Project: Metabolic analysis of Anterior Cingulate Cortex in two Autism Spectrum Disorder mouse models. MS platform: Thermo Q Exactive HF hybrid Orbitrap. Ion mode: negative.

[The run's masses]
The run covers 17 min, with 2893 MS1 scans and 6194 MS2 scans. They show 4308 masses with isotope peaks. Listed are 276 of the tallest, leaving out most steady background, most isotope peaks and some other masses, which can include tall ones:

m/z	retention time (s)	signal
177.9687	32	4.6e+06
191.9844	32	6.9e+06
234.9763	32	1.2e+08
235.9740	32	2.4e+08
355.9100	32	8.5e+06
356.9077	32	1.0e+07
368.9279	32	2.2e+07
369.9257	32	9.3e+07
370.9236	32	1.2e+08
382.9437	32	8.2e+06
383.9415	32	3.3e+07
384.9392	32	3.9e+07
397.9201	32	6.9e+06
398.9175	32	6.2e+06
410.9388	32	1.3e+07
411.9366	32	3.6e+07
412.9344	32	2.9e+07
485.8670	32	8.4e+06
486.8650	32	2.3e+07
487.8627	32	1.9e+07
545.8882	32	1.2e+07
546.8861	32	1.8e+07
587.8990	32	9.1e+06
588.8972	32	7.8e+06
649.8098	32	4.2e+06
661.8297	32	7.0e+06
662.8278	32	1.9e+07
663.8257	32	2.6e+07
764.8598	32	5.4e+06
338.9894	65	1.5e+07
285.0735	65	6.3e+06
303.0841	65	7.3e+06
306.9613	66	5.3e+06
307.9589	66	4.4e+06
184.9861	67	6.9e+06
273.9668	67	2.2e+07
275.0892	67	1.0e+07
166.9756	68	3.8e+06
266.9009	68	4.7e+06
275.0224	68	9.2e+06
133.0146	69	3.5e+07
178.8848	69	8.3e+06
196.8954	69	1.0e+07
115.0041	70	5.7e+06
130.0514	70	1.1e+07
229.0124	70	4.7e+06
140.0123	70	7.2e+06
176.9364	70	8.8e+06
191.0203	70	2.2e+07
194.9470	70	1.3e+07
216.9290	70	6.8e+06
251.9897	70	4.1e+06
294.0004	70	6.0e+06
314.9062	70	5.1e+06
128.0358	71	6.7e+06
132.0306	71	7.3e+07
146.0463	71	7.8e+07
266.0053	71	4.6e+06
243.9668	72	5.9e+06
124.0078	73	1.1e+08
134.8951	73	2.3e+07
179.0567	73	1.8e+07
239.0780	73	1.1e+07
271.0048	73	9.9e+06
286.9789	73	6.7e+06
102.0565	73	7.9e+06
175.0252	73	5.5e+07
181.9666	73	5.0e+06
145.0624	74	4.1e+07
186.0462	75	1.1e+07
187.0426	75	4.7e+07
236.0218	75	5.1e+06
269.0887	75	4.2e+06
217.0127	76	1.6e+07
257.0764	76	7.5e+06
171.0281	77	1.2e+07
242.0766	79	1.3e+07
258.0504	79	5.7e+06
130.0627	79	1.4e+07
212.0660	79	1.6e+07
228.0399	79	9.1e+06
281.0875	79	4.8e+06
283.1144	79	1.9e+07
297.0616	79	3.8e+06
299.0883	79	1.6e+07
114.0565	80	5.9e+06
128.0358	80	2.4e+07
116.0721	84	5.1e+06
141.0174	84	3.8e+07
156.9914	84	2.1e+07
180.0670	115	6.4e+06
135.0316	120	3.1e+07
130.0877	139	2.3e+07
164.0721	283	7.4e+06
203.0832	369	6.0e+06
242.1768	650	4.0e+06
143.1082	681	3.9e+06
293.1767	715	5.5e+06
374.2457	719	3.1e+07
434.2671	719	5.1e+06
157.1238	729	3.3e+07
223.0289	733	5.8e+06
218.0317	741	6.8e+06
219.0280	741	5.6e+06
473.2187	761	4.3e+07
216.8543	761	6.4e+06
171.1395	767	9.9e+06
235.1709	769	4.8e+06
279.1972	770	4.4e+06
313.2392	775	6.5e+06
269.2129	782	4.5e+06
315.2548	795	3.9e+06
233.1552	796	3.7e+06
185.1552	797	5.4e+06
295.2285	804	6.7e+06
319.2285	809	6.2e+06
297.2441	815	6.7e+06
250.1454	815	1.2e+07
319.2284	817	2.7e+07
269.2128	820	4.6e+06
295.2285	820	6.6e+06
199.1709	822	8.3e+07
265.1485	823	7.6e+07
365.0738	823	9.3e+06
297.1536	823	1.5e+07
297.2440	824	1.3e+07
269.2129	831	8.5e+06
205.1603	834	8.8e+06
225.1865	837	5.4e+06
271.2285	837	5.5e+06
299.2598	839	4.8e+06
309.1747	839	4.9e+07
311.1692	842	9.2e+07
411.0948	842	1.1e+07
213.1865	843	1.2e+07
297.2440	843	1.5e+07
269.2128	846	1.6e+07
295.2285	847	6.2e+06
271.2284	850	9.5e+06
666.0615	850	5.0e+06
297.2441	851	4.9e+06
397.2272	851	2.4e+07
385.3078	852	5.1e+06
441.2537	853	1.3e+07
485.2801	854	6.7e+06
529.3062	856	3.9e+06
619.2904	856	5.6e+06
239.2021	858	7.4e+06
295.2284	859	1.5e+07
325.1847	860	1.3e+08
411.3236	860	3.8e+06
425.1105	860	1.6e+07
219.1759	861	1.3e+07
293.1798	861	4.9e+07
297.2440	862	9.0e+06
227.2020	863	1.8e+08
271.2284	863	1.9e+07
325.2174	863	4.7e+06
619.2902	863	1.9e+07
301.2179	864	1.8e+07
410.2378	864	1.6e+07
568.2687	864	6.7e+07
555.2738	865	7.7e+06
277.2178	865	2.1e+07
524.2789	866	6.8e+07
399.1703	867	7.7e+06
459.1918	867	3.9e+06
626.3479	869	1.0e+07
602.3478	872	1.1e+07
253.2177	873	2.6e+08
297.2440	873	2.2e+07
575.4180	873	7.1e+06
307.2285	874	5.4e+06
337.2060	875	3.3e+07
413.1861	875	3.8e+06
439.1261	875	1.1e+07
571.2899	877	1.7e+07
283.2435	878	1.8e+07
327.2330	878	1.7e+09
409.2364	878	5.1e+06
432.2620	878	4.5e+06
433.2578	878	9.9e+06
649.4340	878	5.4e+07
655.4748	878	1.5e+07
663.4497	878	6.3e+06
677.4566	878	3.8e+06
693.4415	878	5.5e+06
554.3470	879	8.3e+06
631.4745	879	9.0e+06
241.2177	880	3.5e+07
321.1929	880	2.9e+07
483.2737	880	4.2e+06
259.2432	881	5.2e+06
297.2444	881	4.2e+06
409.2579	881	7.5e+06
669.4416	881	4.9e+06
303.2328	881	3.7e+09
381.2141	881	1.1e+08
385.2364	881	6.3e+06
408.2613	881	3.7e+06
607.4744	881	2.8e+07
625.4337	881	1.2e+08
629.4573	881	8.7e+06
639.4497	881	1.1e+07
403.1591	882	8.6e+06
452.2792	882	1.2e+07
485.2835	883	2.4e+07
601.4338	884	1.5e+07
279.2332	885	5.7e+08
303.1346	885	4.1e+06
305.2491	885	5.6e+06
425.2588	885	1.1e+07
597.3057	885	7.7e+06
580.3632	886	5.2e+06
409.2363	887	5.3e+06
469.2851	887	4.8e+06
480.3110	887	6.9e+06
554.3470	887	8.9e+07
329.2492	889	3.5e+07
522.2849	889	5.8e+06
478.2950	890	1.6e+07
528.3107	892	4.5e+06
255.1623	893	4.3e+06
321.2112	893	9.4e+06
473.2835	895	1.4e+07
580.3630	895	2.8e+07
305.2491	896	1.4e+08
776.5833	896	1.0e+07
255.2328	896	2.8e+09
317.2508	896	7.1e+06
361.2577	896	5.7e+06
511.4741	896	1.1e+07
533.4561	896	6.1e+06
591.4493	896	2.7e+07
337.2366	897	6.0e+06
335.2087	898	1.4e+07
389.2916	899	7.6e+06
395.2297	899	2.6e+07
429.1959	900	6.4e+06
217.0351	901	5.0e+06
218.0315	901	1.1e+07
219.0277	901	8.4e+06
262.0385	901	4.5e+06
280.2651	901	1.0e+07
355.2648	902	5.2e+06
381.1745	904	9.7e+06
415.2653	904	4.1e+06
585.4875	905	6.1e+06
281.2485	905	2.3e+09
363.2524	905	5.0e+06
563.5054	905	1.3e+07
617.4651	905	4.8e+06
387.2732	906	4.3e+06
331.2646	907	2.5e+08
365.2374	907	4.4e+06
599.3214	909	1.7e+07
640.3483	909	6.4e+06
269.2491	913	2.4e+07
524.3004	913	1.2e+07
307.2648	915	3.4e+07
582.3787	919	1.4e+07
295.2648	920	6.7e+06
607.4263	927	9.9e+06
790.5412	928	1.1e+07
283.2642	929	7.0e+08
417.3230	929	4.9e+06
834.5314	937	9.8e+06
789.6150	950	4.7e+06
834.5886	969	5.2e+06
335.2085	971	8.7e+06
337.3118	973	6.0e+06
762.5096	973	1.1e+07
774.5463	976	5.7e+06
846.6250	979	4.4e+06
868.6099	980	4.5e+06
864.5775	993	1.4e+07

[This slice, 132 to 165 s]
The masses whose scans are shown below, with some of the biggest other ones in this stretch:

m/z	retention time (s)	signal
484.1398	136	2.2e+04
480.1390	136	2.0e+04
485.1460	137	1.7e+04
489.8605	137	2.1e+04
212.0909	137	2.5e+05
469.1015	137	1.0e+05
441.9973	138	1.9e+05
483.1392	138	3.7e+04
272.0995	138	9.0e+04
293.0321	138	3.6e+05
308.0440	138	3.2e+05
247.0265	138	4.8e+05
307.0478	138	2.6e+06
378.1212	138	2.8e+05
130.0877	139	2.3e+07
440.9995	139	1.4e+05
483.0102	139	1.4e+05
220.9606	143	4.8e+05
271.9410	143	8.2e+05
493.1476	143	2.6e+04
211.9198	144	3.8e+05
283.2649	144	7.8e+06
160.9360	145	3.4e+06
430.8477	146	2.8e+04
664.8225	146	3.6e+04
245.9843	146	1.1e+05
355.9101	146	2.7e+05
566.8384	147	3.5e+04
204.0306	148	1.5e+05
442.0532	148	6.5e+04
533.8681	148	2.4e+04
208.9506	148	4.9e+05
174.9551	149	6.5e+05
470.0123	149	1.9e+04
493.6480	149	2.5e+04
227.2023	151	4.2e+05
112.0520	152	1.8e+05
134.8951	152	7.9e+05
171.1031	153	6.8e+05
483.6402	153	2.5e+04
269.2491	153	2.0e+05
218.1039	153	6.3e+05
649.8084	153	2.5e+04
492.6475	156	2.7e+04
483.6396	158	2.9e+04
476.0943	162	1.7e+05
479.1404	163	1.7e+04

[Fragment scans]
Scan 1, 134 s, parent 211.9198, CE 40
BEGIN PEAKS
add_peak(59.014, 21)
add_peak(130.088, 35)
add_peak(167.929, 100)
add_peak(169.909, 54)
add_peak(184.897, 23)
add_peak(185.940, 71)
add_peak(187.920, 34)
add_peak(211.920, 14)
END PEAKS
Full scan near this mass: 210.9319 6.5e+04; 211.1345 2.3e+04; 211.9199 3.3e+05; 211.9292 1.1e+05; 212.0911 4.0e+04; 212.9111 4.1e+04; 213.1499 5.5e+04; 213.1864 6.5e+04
Reads as inorganic or metal-containing ion. Confidence 0.80.

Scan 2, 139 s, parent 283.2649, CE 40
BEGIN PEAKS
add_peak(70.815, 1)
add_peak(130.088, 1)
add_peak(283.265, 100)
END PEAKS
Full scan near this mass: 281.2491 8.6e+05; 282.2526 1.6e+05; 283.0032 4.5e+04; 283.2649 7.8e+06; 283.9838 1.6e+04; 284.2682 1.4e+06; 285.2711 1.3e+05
The ion is C18H35O2-. A better scan would help confirm this.

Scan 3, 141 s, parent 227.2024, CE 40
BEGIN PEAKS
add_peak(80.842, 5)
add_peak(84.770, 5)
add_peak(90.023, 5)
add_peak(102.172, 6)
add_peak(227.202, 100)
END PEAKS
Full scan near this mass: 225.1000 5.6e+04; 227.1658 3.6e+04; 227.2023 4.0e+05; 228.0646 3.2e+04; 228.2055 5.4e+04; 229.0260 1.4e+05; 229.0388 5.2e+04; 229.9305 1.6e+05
Tentative composition C14H27O2-. A better scan would help confirm this.

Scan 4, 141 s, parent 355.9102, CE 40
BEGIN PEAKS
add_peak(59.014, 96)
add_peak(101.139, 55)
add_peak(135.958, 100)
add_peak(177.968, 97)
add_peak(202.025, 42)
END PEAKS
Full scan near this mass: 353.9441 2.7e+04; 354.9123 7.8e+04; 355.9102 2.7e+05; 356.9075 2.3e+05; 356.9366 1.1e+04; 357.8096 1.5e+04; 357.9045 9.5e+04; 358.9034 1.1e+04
Reads as inorganic or metal-containing ion. A better scan would help confirm this. Confidence 0.78.

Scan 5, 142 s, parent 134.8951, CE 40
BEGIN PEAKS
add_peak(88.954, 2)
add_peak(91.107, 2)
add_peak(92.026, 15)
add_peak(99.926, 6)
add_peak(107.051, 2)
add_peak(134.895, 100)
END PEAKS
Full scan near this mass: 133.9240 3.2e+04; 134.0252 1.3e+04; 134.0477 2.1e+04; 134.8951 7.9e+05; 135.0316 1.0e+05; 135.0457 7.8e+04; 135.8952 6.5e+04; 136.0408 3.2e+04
No confident formula. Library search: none.

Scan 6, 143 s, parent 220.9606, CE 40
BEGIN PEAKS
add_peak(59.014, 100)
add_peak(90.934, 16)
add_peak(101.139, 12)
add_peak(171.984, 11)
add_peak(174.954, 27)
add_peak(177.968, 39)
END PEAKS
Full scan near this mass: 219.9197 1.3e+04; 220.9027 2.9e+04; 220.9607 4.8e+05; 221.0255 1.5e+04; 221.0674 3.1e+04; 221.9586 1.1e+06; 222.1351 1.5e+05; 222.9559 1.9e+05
Reads as inorganic or metal-containing ion. Confidence 0.80.

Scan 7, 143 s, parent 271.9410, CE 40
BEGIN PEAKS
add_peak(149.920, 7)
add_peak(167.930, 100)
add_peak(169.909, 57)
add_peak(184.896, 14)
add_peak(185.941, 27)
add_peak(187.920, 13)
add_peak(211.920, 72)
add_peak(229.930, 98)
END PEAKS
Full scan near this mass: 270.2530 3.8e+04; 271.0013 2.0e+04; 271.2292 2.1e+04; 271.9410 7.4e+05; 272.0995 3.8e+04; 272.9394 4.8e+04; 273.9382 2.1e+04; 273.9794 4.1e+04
Reads as inorganic or metal-containing ion. Confidence 0.80.

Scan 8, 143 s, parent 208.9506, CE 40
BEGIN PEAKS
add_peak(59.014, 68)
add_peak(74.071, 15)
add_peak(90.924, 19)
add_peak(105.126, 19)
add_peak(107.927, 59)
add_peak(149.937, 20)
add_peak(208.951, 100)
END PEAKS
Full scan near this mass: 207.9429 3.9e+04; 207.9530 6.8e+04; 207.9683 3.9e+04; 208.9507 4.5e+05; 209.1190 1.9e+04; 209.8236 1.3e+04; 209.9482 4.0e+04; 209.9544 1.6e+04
Reads as inorganic or metal-containing ion. Confidence 0.80.

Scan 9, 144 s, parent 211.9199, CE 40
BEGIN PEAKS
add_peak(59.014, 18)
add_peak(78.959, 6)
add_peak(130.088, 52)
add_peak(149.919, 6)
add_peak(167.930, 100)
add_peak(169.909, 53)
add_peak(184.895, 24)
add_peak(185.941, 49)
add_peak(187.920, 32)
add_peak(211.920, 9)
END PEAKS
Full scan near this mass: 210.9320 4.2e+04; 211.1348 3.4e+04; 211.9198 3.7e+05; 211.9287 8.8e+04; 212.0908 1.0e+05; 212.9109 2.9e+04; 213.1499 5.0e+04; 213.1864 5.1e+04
Reads as inorganic or metal-containing ion. Confidence 0.80.

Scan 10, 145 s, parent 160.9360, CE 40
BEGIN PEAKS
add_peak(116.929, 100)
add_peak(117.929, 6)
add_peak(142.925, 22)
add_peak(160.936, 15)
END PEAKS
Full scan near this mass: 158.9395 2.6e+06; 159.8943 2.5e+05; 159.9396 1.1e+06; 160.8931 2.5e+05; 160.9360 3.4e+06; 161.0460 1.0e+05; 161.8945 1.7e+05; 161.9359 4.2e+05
Reads as inorganic or metal-containing ion. Confidence 0.80.

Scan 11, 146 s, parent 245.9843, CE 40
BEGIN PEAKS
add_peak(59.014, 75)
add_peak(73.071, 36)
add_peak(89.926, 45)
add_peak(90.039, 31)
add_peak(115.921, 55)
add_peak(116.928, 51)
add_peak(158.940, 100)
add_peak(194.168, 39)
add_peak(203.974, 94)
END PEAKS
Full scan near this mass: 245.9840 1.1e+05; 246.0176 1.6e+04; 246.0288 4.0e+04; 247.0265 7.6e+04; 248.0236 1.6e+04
Reads as inorganic or metal-containing ion. Confidence 0.80.

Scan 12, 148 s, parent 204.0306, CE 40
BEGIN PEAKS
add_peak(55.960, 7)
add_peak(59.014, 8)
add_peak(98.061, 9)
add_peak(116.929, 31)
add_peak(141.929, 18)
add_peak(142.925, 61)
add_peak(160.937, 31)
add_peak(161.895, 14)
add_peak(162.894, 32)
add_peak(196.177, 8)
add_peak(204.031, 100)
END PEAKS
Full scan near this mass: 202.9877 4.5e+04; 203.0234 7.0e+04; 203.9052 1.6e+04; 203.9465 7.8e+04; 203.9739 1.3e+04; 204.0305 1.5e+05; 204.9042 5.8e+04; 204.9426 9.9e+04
Reads as inorganic or metal-containing ion. Confidence 0.80.

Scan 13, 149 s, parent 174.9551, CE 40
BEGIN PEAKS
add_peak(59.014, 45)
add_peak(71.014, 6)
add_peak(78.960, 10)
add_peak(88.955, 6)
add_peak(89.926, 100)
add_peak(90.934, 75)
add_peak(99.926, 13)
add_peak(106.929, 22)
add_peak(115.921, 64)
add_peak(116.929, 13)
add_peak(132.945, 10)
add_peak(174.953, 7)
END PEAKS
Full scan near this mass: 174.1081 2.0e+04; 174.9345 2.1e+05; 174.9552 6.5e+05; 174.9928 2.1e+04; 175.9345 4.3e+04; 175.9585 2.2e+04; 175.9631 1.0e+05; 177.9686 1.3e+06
Reads as inorganic or metal-containing ion. Confidence 0.80.

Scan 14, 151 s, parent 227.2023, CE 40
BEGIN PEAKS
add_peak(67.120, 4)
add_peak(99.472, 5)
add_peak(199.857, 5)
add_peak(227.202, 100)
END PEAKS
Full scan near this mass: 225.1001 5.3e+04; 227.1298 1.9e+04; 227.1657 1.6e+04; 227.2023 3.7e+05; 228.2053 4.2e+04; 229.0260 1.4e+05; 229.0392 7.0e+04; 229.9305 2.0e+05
Tentative composition C14H27O2-. A better scan would help confirm this.

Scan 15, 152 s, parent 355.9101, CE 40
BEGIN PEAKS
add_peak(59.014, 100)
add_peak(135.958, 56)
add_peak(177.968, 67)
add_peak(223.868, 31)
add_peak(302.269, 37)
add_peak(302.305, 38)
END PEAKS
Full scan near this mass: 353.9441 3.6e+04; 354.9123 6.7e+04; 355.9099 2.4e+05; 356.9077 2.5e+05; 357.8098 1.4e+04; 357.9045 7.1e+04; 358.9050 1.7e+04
Reads as inorganic or metal-containing ion. Confidence 0.80.

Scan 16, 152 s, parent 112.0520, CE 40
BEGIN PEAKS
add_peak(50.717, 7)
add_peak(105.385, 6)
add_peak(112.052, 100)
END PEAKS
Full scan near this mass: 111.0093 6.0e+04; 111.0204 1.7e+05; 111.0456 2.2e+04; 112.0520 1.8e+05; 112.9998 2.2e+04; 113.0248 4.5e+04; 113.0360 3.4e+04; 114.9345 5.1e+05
The ion is C4H6N3O-. A better scan would help confirm this.

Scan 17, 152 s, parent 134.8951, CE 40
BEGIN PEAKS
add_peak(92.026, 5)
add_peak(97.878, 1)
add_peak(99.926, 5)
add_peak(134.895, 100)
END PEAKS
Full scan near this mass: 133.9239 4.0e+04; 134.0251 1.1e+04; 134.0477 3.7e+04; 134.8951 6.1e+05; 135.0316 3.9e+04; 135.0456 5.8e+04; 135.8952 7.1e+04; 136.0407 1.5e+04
Reads as inorganic or metal-containing ion. A better scan would help confirm this. Confidence 0.73.

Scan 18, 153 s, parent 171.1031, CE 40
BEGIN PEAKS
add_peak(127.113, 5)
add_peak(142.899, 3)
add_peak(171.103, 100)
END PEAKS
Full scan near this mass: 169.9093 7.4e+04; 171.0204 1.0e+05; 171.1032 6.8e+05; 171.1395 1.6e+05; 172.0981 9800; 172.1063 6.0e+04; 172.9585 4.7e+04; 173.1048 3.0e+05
The ion is C9H15O3-. A better scan would help confirm this. Confidence 0.98.
Peak assignments: 171.103 = C9H15O3- (precursor); 127.113 = C8H15O- (loss of CO2)

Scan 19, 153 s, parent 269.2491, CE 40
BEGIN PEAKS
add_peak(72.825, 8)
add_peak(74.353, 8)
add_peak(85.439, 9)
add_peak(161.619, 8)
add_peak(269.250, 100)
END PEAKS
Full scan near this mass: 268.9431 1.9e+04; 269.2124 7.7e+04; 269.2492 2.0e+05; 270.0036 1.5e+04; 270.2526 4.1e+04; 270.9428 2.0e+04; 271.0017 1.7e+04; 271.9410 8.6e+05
Tentative composition C17H33O2-. A better scan would help confirm this.

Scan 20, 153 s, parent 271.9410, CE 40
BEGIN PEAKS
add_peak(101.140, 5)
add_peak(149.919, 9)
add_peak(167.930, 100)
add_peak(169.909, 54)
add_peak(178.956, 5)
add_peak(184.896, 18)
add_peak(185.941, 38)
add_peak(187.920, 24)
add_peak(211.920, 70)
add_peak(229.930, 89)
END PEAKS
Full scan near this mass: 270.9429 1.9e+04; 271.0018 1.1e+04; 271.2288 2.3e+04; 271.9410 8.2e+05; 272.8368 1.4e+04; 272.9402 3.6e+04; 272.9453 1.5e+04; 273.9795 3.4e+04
Reads as inorganic or metal-containing ion. Confidence 0.80.

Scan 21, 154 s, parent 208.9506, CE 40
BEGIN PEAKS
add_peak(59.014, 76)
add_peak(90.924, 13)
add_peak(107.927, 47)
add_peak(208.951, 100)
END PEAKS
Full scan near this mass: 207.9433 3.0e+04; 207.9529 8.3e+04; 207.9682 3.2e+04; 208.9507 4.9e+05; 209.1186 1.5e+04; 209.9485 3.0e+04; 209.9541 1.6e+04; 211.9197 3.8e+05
Reads as inorganic or metal-containing ion. Confidence 0.80.

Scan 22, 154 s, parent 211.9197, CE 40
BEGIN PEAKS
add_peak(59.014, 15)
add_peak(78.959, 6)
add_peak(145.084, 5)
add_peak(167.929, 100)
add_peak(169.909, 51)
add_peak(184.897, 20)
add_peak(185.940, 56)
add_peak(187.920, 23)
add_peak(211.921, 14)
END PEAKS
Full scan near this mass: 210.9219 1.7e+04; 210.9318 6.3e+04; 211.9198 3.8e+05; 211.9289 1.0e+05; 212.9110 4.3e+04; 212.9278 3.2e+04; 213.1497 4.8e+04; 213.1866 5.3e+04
Reads as inorganic or metal-containing ion. Confidence 0.80.

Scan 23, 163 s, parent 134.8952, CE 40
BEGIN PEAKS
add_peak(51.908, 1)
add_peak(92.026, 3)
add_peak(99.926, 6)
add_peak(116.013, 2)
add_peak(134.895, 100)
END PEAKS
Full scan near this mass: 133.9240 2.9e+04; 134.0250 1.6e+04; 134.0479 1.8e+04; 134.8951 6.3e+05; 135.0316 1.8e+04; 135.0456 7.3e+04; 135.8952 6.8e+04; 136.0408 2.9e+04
Reads as inorganic or metal-containing ion. A better scan would help confirm this. Confidence 0.71.

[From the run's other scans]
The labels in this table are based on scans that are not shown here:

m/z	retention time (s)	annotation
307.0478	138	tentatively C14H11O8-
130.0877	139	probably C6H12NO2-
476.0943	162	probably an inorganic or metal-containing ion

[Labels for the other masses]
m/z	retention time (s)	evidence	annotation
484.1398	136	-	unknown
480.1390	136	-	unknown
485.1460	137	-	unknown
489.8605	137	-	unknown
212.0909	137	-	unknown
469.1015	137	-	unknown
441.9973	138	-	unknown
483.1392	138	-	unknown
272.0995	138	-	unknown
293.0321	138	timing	probably [M+HCOO]- of the molecule that gives 307.0478 (tentatively C12H8O6)
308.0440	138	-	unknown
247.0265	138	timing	probably [M-H]- of the molecule that gives 307.0478 (tentatively C12H8O6)
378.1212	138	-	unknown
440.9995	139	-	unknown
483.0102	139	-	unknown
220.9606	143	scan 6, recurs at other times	probably an inorganic or metal-containing ion (perhaps background, or a peak's tail)
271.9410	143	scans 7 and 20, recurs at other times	probably an inorganic or metal-containing ion (perhaps background, or a peak's tail)
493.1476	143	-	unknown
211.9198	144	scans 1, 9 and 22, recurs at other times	probably an inorganic or metal-containing ion (perhaps background, or a peak's tail)
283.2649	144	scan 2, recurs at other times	probably C18H35O2- (perhaps background, or a peak's tail)
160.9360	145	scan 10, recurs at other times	probably an inorganic or metal-containing ion (perhaps background, or a peak's tail)
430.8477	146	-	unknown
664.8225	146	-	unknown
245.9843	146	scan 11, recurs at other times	probably an inorganic or metal-containing ion (perhaps background, or a peak's tail)
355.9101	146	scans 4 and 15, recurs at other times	probably an inorganic or metal-containing ion (perhaps background, or a peak's tail)
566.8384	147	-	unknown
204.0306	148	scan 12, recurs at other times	probably an inorganic or metal-containing ion (perhaps background, or a peak's tail)
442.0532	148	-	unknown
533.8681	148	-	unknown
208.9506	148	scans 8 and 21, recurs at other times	probably an inorganic or metal-containing ion (perhaps background, or a peak's tail)
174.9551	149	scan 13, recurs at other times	probably an inorganic or metal-containing ion (perhaps background, or a peak's tail)
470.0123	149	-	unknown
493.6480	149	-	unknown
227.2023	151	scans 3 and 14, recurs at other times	tentatively C14H27O2- (perhaps background, or a peak's tail)
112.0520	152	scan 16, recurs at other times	probably C4H6N3O- (perhaps background, or a peak's tail)
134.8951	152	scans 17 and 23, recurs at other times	probably an inorganic or metal-containing ion (perhaps background, or a peak's tail)
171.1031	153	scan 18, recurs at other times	probably C9H15O3- (perhaps background, or a peak's tail)
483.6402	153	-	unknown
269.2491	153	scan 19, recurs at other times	tentatively C17H33O2- (perhaps background, or a peak's tail)
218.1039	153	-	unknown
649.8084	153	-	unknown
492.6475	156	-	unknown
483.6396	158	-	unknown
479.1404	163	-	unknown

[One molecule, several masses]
- At 138 s, 3 masses probably come from one molecule, C12H8O6: 307.0478 [M+CH3COO]-, 247.0265 [M-H]- and 293.0321 [M+HCOO]-.